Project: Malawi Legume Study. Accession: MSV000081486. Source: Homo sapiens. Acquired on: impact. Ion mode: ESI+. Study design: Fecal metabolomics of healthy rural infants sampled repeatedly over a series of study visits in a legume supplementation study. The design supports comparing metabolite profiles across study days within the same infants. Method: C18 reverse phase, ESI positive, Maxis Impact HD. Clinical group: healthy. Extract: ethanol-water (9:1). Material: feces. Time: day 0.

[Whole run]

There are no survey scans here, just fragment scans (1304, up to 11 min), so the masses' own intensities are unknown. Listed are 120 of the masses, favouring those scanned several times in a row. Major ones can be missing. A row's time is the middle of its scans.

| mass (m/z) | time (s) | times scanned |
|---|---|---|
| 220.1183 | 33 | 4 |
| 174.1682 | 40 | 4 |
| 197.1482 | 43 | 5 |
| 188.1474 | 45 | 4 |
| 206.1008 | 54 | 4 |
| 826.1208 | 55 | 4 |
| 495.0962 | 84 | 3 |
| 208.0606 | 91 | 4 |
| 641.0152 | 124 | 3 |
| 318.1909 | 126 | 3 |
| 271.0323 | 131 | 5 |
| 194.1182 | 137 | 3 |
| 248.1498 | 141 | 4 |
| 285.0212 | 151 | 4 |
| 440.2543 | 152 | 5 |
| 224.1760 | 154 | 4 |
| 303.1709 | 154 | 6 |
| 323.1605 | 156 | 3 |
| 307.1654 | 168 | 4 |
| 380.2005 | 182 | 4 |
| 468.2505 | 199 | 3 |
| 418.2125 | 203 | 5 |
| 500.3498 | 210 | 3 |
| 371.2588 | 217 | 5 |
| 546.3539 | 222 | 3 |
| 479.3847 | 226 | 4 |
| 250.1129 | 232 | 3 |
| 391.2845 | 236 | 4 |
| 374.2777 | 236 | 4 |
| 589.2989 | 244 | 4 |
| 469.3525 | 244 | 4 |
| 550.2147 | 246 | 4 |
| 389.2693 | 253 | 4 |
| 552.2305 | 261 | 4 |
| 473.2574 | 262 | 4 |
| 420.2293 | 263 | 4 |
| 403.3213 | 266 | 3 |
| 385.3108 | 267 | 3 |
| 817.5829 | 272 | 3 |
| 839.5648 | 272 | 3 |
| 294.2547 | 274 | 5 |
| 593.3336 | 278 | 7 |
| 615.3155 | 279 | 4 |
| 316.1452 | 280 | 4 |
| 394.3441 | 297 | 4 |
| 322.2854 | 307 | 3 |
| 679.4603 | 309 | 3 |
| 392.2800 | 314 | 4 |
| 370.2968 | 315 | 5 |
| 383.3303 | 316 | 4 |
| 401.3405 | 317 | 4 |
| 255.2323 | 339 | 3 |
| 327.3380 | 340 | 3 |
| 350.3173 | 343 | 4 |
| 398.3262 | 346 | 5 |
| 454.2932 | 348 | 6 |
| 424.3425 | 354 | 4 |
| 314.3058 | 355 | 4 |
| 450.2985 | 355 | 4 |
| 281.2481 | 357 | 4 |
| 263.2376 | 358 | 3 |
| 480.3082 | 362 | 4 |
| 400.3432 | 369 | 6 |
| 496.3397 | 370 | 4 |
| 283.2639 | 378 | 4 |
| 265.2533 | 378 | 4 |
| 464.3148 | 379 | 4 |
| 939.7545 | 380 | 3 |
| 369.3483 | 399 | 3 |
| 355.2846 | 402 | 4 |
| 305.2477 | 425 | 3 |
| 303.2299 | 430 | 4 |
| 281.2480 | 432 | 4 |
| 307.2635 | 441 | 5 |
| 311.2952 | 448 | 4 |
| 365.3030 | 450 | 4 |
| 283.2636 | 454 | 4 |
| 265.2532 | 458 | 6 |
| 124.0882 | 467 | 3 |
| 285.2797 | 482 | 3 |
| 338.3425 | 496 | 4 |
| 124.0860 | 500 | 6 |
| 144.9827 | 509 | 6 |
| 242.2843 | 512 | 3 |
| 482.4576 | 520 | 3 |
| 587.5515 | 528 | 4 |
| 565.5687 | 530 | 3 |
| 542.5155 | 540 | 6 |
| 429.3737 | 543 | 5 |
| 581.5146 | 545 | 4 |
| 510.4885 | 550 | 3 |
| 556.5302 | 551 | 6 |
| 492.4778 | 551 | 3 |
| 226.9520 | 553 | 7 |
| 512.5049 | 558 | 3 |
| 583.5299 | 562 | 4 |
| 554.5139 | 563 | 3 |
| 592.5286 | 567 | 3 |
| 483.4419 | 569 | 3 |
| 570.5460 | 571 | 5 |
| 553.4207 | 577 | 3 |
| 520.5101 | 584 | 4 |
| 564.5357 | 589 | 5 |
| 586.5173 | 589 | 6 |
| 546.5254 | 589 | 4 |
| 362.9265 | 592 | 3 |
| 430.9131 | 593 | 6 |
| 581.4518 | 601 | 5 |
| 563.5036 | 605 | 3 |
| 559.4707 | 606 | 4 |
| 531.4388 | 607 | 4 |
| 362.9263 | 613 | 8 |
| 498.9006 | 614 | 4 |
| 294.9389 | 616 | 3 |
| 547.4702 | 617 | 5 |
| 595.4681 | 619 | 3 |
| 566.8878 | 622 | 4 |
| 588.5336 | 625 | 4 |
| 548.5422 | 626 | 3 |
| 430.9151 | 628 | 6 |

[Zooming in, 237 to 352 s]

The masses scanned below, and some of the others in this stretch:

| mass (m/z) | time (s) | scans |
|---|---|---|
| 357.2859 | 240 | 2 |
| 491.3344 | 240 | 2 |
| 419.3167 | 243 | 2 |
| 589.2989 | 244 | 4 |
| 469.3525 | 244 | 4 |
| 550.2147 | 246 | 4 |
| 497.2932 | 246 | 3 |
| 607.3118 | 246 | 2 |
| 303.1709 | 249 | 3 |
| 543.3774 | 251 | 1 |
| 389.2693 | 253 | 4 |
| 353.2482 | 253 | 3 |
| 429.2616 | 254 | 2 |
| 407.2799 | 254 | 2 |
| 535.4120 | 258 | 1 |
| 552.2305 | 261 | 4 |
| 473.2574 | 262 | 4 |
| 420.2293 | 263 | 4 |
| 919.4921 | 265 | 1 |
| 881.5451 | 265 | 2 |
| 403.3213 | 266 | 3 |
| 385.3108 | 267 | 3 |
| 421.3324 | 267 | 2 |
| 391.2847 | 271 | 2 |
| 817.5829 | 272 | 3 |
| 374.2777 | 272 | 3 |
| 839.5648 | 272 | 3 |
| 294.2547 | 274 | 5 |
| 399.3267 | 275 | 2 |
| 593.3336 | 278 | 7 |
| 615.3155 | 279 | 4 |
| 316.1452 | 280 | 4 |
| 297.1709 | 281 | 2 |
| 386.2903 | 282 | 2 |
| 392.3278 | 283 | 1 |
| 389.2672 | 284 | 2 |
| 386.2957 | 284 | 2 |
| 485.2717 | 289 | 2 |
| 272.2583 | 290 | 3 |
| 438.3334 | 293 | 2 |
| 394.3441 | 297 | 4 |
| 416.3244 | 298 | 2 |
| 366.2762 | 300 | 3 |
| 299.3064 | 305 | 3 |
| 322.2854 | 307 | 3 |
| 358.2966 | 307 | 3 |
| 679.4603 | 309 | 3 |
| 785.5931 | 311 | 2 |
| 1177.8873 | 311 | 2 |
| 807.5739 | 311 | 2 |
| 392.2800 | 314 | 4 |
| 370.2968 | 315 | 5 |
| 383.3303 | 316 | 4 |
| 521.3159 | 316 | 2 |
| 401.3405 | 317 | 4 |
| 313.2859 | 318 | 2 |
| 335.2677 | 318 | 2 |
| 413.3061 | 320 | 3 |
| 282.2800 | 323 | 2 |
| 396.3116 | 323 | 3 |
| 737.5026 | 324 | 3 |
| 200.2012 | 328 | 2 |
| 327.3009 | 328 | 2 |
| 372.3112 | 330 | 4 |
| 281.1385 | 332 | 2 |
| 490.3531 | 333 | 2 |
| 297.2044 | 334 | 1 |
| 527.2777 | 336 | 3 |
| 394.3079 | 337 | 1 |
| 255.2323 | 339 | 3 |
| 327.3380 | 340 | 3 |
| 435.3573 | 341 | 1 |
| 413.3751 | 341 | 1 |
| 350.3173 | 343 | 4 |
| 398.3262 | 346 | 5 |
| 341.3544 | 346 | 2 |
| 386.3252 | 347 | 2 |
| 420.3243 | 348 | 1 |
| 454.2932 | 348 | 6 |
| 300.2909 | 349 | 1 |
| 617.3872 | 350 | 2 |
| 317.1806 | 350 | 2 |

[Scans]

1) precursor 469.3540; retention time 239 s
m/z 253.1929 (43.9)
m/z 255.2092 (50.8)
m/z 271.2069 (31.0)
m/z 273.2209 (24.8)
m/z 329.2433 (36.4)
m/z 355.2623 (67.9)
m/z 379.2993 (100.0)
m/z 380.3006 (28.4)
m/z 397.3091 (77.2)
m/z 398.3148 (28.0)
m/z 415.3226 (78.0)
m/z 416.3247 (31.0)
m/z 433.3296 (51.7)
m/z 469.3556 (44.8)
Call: The ion is C27H49O6+. A better scan would help confirm this.

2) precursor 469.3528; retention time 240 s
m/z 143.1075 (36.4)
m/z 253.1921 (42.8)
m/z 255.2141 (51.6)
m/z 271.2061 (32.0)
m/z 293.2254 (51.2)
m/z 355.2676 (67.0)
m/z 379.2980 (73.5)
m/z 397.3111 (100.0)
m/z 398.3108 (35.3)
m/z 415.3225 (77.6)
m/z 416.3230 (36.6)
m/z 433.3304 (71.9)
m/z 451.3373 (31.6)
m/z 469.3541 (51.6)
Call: The ion is C27H49O6+. A better scan would help confirm this.

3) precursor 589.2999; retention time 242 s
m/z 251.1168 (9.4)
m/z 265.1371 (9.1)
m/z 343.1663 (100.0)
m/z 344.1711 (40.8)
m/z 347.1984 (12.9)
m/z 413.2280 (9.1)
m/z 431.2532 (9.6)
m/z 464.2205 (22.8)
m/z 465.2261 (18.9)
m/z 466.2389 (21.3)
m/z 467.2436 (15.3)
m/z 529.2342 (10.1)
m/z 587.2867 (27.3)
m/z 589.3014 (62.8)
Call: Ion C33H41N4O6+, likely [M+H]+ of C33H40N4O6; structure open. A better scan would help confirm this.
Ranked candidates for C33H40N4O6 [M+H]+: C=CC1=C(C)C(CC2=NC(=Cc3[nH]c(CC4NC(=O)C(C)=C4CC)c(C)c3CCC(=O)O)C(CCC(=O)O)=C2C)NC1=O, p=0.35 | C=CC1=C(C)C(=O)NC1CC1=NC(=Cc2[nH]c(CC3NC(=O)C(CC)=C3C)c(C)c2CCC(=O)O)C(CCC(=O)O)=C1C, p=0.04 | not listed, p=0.61
Peak formulas, by exact mass: 589.3014 C33H41N4O6+ precursor | 529.2342 C31H33N2O6+ (C2H8N2 lost) | 466.2389 C31H32NO3+ | 465.2261 C28H33O6+ | 464.2205 C31H30NO3+ | 431.2532 C24H35N2O5+ | 347.1984 C22H25N3O+• | 343.1663 C19H23N2O4+ | 251.1168 C16H15N2O+

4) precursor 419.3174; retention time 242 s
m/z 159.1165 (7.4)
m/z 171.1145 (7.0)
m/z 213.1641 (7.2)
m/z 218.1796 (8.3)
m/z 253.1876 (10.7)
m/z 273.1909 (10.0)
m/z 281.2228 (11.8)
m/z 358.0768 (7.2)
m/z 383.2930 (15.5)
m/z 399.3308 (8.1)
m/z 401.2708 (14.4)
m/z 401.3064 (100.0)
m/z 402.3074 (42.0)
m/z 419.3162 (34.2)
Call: Tentative composition C26H43O4+. A better scan would help confirm this.
Ranked candidates for C26H42O4 [M+H]+: CC1CCC2(OC1)OC1CC3C4CCC5CC(O)CCC5(C)C4CCC3(O)C1C2C, p=0.05 | CC1COC2(CC3C(CC4C5CCC6CC(O)CCC6(C)C5CCC34C)O2)C(O)C1, p=0.05 | not listed, p=0.90
Peak formulas, by exact mass: 419.3162 C26H43O4+ precursor | 401.3064 C26H41O3+ (H2O lost) | 383.2930 C26H39O2+ (2 H2O lost) | 213.1641 C16H21+ | 159.1165 C12H15+

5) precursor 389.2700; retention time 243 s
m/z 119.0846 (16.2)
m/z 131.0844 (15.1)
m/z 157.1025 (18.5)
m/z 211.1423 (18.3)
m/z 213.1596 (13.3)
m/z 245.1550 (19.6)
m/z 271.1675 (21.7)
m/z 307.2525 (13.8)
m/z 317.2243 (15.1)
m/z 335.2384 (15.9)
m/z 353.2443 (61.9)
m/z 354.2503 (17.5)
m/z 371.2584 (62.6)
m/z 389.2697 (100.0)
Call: The ion is C24H37O4+.

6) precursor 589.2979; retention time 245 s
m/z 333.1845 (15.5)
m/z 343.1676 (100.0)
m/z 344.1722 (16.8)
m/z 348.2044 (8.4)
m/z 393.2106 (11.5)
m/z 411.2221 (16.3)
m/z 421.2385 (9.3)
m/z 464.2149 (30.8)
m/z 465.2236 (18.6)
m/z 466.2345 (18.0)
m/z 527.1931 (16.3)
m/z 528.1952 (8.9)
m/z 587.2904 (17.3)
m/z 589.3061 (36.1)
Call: Tentative composition C30H46NaO10+. Another ion of the same compound would help confirm this. Much of the strong signal is not assigned to this ion.

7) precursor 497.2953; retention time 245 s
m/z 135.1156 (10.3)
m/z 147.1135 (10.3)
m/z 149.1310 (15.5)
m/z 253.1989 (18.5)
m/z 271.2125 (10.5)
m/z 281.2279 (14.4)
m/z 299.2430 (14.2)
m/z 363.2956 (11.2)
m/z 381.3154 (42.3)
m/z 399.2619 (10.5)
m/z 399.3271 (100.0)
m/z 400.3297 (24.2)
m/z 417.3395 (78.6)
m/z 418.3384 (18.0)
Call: The ion is C27H45O6S+. A better scan would help confirm this.

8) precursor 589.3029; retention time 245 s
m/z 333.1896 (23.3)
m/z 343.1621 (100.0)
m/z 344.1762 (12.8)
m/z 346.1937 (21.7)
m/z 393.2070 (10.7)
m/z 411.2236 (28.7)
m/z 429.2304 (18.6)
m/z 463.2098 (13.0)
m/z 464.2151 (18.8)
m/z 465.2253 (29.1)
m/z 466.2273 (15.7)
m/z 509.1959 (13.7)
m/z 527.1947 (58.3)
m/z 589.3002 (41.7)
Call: Tentative composition C33H41N4O6+.
Ranked candidates for C33H40N4O6 [M+H]+: C=CC1=C(C)C(CC2=NC(=Cc3[nH]c(CC4NC(=O)C(C)=C4CC)c(C)c3CCC(=O)O)C(CCC(=O)O)=C2C)NC1=O, p=0.43 | not listed, p=0.57
Peak formulas, by exact mass: 589.3002 C33H41N4O6+ precursor | 429.2304 C31H29N2+ | 411.2236 C19H31N4O6+ | 346.1937 C24H26O2+• | 344.1762 C22H22N3O+ | 343.1621 C14H23N4O6+

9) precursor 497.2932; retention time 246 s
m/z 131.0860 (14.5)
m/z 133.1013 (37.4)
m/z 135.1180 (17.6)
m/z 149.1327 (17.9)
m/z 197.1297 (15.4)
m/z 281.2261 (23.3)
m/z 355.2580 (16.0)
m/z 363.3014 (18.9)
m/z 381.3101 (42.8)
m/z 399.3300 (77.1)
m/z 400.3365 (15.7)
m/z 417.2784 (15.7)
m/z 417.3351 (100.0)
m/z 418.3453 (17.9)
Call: Tentative composition C27H45O6S+.

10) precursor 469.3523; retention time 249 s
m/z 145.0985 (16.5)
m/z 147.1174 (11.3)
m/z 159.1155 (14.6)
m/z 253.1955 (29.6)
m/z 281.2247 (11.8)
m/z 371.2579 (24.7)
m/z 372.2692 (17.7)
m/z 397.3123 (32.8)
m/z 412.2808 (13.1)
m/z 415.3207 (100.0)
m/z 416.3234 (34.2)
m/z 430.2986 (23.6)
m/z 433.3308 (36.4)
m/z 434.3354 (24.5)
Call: The ion is C27H49O6+.

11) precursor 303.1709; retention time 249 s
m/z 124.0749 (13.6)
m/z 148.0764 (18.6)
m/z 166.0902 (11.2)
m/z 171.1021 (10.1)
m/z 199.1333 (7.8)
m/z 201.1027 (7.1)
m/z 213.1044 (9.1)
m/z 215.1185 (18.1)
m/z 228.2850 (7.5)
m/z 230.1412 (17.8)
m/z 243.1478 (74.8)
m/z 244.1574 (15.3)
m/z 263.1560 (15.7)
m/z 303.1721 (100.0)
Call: By mass alone: 171.1021 C9H15O3+. Tentative formulas, best first: C17H23N2O3+ 0.20.

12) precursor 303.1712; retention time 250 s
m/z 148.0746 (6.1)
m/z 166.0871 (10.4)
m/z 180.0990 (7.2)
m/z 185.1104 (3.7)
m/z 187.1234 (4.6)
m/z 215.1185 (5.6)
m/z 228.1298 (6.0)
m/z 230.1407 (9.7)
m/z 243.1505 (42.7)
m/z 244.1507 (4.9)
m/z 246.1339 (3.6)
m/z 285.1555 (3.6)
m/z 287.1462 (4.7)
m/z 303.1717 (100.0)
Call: Tentative composition C17H23N2O3+.

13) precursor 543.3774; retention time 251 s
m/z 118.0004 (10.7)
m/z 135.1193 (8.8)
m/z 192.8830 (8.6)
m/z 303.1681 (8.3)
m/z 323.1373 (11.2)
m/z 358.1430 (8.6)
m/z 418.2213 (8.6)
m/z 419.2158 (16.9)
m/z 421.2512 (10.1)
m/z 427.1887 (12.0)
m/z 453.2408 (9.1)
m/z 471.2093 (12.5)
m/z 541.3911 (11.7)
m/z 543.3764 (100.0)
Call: The ion is C30H52N2NaO5+. Another ion of the same compound would help confirm this.

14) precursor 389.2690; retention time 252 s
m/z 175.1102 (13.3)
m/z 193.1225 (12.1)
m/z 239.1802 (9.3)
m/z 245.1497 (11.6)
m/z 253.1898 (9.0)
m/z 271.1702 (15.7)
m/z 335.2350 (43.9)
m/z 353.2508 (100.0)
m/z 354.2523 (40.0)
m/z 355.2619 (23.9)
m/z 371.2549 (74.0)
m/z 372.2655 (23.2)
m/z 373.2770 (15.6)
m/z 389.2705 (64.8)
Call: The ion is C24H37O4+. A better scan would help confirm this.

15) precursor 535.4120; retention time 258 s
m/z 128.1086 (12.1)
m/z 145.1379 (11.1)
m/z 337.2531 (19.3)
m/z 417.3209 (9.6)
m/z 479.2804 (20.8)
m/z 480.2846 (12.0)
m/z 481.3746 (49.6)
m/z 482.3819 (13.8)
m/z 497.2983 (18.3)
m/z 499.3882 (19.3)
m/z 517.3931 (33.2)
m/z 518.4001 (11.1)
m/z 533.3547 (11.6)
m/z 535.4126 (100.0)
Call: Tentative composition C31H55N2O5+.

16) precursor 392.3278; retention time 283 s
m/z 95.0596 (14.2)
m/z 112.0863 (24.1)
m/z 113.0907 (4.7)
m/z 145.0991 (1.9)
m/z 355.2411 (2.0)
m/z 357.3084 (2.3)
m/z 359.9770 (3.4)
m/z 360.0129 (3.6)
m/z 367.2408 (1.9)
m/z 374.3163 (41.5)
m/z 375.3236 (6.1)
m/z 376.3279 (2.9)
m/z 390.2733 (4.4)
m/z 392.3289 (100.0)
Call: Ion C23H42N3O2+, likely [M+H]+ of C23H41N3O2; structure open. Class: Fatty Acyls.
Peak formulas, by exact mass: 392.3289 C23H42N3O2+ precursor | 375.3236 C23H41N3O+• | 374.3163 C23H40N3O+ (H2O lost) | 112.0863 C5H10N3+ | 95.0596 C5H7N2+

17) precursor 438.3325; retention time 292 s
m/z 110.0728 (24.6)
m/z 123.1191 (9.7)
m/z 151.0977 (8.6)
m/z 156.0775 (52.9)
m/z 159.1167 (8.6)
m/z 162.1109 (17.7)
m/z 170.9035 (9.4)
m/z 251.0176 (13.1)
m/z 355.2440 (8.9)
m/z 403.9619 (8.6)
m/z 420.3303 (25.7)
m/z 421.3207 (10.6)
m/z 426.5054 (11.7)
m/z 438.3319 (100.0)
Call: The ion is C24H44N3O4+. A better scan would help confirm this.

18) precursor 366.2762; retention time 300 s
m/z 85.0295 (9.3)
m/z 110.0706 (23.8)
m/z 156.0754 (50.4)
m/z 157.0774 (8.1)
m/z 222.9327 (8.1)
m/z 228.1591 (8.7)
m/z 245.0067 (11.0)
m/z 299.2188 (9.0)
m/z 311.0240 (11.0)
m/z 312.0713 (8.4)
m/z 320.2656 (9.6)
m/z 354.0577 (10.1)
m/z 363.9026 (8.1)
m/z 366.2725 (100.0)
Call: By mass alone: 110.0706 C5H8N3+. Often a marker: 110.0706 (histidine immonium); isomers are possible.

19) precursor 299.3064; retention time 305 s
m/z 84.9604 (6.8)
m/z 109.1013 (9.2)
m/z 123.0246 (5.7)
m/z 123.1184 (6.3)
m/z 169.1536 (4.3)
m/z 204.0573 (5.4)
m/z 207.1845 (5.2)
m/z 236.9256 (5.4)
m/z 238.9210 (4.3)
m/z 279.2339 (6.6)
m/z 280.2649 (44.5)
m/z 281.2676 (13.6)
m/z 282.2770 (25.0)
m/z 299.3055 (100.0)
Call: Tentative composition C18H39N2O+.

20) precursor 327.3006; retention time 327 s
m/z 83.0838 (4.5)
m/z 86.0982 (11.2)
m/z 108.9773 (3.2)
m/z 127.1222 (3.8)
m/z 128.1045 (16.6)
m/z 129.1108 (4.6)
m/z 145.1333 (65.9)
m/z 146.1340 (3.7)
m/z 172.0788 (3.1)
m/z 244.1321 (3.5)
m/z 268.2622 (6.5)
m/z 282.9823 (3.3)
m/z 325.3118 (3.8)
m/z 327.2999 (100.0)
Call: Ion C19H39N2O2+, likely [M+H]+ of C19H38N2O2; structure open.
Ranked candidates for C19H38N2O2 [M+H]+: CCCCCCCCCCCC(=O)NCCCCCNC(C)=O (in silico), p=0.12 | not listed, p=0.88
Peak formulas, by exact mass: 327.2999 C19H39N2O2+ precursor | 268.2622 C17H34NO+ (C2H5NO lost) | 145.1333 C7H17N2O+ | 127.1222 C7H15N2+

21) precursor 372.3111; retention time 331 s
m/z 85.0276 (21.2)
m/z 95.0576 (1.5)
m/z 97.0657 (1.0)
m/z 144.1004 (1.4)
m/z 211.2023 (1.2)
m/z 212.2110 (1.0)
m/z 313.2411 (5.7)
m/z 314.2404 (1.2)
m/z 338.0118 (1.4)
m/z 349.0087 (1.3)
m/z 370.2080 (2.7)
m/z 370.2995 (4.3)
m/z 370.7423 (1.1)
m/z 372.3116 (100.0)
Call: The ion is C21H42NO4+.
Peak formulas, by exact mass: 372.3116 C21H42NO4+ precursor | 97.0657 C6H9O+ | 85.0276 C4H5O2+

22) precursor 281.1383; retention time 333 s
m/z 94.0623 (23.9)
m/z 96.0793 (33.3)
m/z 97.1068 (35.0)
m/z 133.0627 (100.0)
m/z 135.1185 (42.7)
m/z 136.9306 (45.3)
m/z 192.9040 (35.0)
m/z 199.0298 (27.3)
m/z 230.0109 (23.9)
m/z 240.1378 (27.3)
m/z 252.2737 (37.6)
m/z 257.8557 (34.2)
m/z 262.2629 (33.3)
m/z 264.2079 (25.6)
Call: Tentative composition C15H21O5+. A better scan would help confirm this. Much of the strong signal is not assigned to this ion.

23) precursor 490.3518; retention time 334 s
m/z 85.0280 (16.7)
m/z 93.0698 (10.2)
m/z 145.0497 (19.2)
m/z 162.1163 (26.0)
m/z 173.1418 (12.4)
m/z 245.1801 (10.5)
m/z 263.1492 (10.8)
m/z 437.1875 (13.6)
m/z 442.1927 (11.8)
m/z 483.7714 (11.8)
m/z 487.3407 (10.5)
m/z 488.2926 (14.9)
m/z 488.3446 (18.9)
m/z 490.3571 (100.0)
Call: By mass alone: 93.0698 C7H9+, 85.0280 C4H5O2+.

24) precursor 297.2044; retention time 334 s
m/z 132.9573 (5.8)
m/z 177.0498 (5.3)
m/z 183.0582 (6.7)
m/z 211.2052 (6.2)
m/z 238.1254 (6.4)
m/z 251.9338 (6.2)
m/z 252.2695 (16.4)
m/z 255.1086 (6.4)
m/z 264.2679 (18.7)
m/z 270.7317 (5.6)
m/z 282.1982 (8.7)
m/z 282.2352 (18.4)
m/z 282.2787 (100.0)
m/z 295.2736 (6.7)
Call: The ion is C15H30NaO4+. Another ion of the same compound would help confirm this. Much of the strong signal is not assigned to this ion.

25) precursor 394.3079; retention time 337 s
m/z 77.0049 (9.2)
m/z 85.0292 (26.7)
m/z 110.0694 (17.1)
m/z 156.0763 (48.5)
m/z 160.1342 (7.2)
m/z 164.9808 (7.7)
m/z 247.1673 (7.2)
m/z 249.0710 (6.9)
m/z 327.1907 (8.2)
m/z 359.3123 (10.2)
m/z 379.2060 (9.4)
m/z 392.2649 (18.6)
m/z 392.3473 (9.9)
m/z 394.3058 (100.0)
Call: Tentative composition C22H40N3O3+. A better scan would help confirm this.

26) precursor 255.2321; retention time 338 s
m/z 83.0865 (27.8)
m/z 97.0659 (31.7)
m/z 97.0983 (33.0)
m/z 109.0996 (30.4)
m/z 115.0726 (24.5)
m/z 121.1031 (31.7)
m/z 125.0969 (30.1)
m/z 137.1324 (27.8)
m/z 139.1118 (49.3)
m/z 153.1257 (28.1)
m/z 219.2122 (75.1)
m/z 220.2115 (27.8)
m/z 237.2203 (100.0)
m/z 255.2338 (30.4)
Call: The ion is C16H31O2+. A better scan would help confirm this.

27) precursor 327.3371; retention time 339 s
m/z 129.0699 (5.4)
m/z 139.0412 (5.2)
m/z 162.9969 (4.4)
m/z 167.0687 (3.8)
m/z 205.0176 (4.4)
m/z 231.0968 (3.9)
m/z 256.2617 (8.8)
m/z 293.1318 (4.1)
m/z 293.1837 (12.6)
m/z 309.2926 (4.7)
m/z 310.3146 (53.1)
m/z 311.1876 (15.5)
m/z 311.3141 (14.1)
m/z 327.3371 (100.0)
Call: Ion C20H43N2O+, likely [M+H]+ of C20H42N2O; structure open.

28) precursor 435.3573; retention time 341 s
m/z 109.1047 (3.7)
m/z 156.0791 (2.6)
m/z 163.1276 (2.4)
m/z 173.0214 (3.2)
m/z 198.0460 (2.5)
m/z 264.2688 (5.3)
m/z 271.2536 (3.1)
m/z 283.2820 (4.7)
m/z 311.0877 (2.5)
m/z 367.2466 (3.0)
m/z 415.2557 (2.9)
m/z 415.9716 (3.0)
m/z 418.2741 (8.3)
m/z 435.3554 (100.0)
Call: Tentative composition C24H48N2NaO3+. Another ion of the same compound would help confirm this.

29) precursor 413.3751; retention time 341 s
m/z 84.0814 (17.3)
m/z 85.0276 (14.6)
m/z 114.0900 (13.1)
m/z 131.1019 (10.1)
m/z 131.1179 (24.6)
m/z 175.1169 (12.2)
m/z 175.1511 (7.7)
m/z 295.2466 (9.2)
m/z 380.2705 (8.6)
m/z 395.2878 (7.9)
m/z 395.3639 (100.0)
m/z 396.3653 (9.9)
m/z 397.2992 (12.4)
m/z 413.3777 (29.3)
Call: Tentative composition C24H49N2O3+.
Peak formulas, by exact mass: 413.3777 C24H49N2O3+ precursor | 395.3639 C24H47N2O2+ (H2O lost) | 131.1179 C6H15N2O+ | 85.0276 C4H5O2+ | 84.0814 C5H10N+

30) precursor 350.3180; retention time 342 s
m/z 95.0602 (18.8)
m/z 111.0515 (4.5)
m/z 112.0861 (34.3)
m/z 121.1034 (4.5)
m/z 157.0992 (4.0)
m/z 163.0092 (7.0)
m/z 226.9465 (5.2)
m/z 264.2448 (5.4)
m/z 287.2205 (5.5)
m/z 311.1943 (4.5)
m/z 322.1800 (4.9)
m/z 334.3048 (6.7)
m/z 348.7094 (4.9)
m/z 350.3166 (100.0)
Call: The ion is C21H40N3O+. A better scan would help confirm this.

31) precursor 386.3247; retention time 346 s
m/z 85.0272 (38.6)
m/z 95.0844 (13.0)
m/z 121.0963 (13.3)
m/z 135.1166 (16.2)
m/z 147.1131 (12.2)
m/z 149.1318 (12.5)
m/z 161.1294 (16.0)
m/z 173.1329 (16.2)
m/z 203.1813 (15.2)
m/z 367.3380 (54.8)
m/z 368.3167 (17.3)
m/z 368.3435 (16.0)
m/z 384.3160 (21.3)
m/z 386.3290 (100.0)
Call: By mass alone: 173.1329 C13H17+, 149.1318 C11H17+, 147.1131 C6H15N2O2+, 135.1166 C10H15+.

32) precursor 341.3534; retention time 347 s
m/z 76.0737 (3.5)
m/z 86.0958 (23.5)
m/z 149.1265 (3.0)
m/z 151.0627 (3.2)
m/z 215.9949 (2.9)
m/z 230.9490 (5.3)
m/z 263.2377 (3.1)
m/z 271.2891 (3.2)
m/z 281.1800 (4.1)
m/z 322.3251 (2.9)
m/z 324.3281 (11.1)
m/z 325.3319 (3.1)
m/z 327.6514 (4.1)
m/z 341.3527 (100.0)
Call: The ion is C21H45N2O+.

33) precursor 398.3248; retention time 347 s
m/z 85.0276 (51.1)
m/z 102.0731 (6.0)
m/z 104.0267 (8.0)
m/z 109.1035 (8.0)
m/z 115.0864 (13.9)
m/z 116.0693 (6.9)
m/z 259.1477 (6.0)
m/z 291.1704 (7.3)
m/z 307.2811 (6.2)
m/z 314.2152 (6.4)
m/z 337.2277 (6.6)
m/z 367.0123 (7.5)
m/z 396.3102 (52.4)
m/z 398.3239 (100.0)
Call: Tentative composition C23H44NO4+. A better scan would help confirm this.

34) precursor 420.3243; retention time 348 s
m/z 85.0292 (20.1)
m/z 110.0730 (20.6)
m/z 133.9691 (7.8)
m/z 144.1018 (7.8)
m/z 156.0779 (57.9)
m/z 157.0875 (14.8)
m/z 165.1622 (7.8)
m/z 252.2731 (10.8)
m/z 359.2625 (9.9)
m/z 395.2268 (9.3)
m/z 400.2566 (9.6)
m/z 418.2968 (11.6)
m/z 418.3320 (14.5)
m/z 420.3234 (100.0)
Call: Tentative composition C24H42N3O3+. A better scan would help confirm this.

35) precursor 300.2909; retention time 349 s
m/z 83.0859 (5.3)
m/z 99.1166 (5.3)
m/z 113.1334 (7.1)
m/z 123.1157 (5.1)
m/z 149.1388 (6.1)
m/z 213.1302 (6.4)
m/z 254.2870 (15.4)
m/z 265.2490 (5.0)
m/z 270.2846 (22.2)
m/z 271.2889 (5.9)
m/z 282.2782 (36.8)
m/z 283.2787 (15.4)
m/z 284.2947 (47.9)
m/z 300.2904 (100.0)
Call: The ion is C18H38NO2+.

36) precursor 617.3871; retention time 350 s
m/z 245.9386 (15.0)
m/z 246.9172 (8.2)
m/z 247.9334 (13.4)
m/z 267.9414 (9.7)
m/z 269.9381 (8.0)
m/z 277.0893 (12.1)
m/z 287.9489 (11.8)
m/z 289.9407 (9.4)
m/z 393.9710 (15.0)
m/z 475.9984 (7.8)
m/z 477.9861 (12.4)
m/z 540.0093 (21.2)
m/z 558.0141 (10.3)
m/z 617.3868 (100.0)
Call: Tentative composition C30H58NaO11+. The call may need more than this one scan.

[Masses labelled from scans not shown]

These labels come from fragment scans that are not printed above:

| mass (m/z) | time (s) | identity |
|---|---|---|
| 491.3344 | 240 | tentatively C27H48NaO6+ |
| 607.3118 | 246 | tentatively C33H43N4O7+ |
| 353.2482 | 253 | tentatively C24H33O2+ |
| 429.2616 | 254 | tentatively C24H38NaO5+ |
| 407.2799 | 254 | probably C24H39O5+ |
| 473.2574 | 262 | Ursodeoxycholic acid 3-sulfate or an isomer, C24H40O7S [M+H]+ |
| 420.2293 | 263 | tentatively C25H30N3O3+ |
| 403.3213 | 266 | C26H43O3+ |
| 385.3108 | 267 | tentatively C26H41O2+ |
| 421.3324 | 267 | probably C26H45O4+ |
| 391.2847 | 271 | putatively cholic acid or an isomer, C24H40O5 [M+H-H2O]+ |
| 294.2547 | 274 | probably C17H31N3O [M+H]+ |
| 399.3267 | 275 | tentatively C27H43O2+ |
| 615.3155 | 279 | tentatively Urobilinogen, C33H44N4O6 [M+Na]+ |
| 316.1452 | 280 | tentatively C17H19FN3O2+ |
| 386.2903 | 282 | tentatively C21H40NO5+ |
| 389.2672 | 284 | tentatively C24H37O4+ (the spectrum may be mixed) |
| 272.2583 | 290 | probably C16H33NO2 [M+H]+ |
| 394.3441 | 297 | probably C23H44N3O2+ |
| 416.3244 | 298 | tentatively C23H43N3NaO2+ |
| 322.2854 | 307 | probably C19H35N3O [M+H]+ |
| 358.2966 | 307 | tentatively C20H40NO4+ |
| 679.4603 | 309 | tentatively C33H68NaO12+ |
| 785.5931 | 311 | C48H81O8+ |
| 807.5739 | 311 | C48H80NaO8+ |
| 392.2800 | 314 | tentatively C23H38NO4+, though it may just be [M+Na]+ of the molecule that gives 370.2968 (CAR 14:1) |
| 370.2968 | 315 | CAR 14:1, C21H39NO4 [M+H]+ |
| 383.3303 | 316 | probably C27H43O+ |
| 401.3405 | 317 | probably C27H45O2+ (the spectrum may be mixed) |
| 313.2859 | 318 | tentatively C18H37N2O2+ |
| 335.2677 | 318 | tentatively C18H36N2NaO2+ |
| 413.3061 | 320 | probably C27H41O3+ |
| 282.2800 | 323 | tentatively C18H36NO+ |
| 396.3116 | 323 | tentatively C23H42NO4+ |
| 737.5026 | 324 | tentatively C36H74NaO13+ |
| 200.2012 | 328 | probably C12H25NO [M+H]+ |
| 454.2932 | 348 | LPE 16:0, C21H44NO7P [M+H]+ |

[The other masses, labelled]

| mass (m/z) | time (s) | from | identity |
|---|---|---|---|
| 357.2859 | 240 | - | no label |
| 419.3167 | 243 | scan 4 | tentatively C26H43O4+ |
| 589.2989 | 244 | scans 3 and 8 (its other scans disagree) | probably C33H40N4O6 [M+H]+ |
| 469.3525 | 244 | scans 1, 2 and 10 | probably C27H49O6+ |
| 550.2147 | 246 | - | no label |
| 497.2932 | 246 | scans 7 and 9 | probably C27H45O6S+ |
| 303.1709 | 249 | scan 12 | tentatively C17H23N2O3+ |
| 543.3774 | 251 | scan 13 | probably C30H52N2NaO5+ |
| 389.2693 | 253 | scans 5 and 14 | probably C24H37O4+ |
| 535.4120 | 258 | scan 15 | tentatively C31H55N2O5+ |
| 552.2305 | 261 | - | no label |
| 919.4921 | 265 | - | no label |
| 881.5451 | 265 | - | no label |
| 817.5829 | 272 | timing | probably [2M+H]+ of the molecule that gives 391.2847 (putatively cholic acid or an isomer) |
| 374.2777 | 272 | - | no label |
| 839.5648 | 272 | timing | probably [2M+Na]+ of the molecule that gives 391.2847 (putatively cholic acid or an isomer) |
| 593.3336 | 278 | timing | probably [M+H]+ of the molecule that gives 615.3155 (tentatively Urobilinogen) |
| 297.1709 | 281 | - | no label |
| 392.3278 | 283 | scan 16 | probably C23H41N3O2 [M+H]+ |
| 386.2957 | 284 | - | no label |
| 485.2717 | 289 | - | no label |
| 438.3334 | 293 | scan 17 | probably C24H44N3O4+ |
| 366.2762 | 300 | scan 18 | no label |
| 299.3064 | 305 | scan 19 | tentatively C18H39N2O+ |
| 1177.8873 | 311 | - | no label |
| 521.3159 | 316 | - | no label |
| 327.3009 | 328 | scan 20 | probably C19H38N2O2 [M+H]+ |
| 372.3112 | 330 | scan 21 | C21H42NO4+ |
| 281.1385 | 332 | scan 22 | tentatively C15H21O5+ (the spectrum may be mixed) |
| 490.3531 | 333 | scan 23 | no label |
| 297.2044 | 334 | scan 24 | probably C15H30NaO4+ (the spectrum may be mixed) |
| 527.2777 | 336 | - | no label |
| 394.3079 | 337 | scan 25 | tentatively C22H40N3O3+ |
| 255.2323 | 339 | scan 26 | probably C16H31O2+ |
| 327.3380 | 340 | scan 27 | probably C20H42N2O [M+H]+ |
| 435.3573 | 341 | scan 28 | tentatively C24H48N2NaO3+ |
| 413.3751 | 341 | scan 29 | tentatively C24H49N2O3+ |
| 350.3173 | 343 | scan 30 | probably C21H40N3O+ |
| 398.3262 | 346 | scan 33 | tentatively C23H44NO4+ |
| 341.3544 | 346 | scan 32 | probably C21H45N2O+ |
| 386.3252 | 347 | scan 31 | no label |
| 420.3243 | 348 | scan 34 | tentatively C24H42N3O3+ |
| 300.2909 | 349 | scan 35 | probably C18H38NO2+ |
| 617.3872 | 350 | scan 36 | tentatively C30H58NaO11+ |
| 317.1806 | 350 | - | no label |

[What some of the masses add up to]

- At 271 s, 3 masses probably come from one molecule, putatively cholic acid or an isomer (C24H40O5): 391.2847 [M+H-H2O]+, 817.5829 [2M+H]+ and 839.5648 [2M+Na]+.
- At 279 s, 2 masses probably come from one molecule, tentatively Urobilinogen (C33H44N4O6): 615.3155 [M+Na]+ and 593.3336 [M+H]+.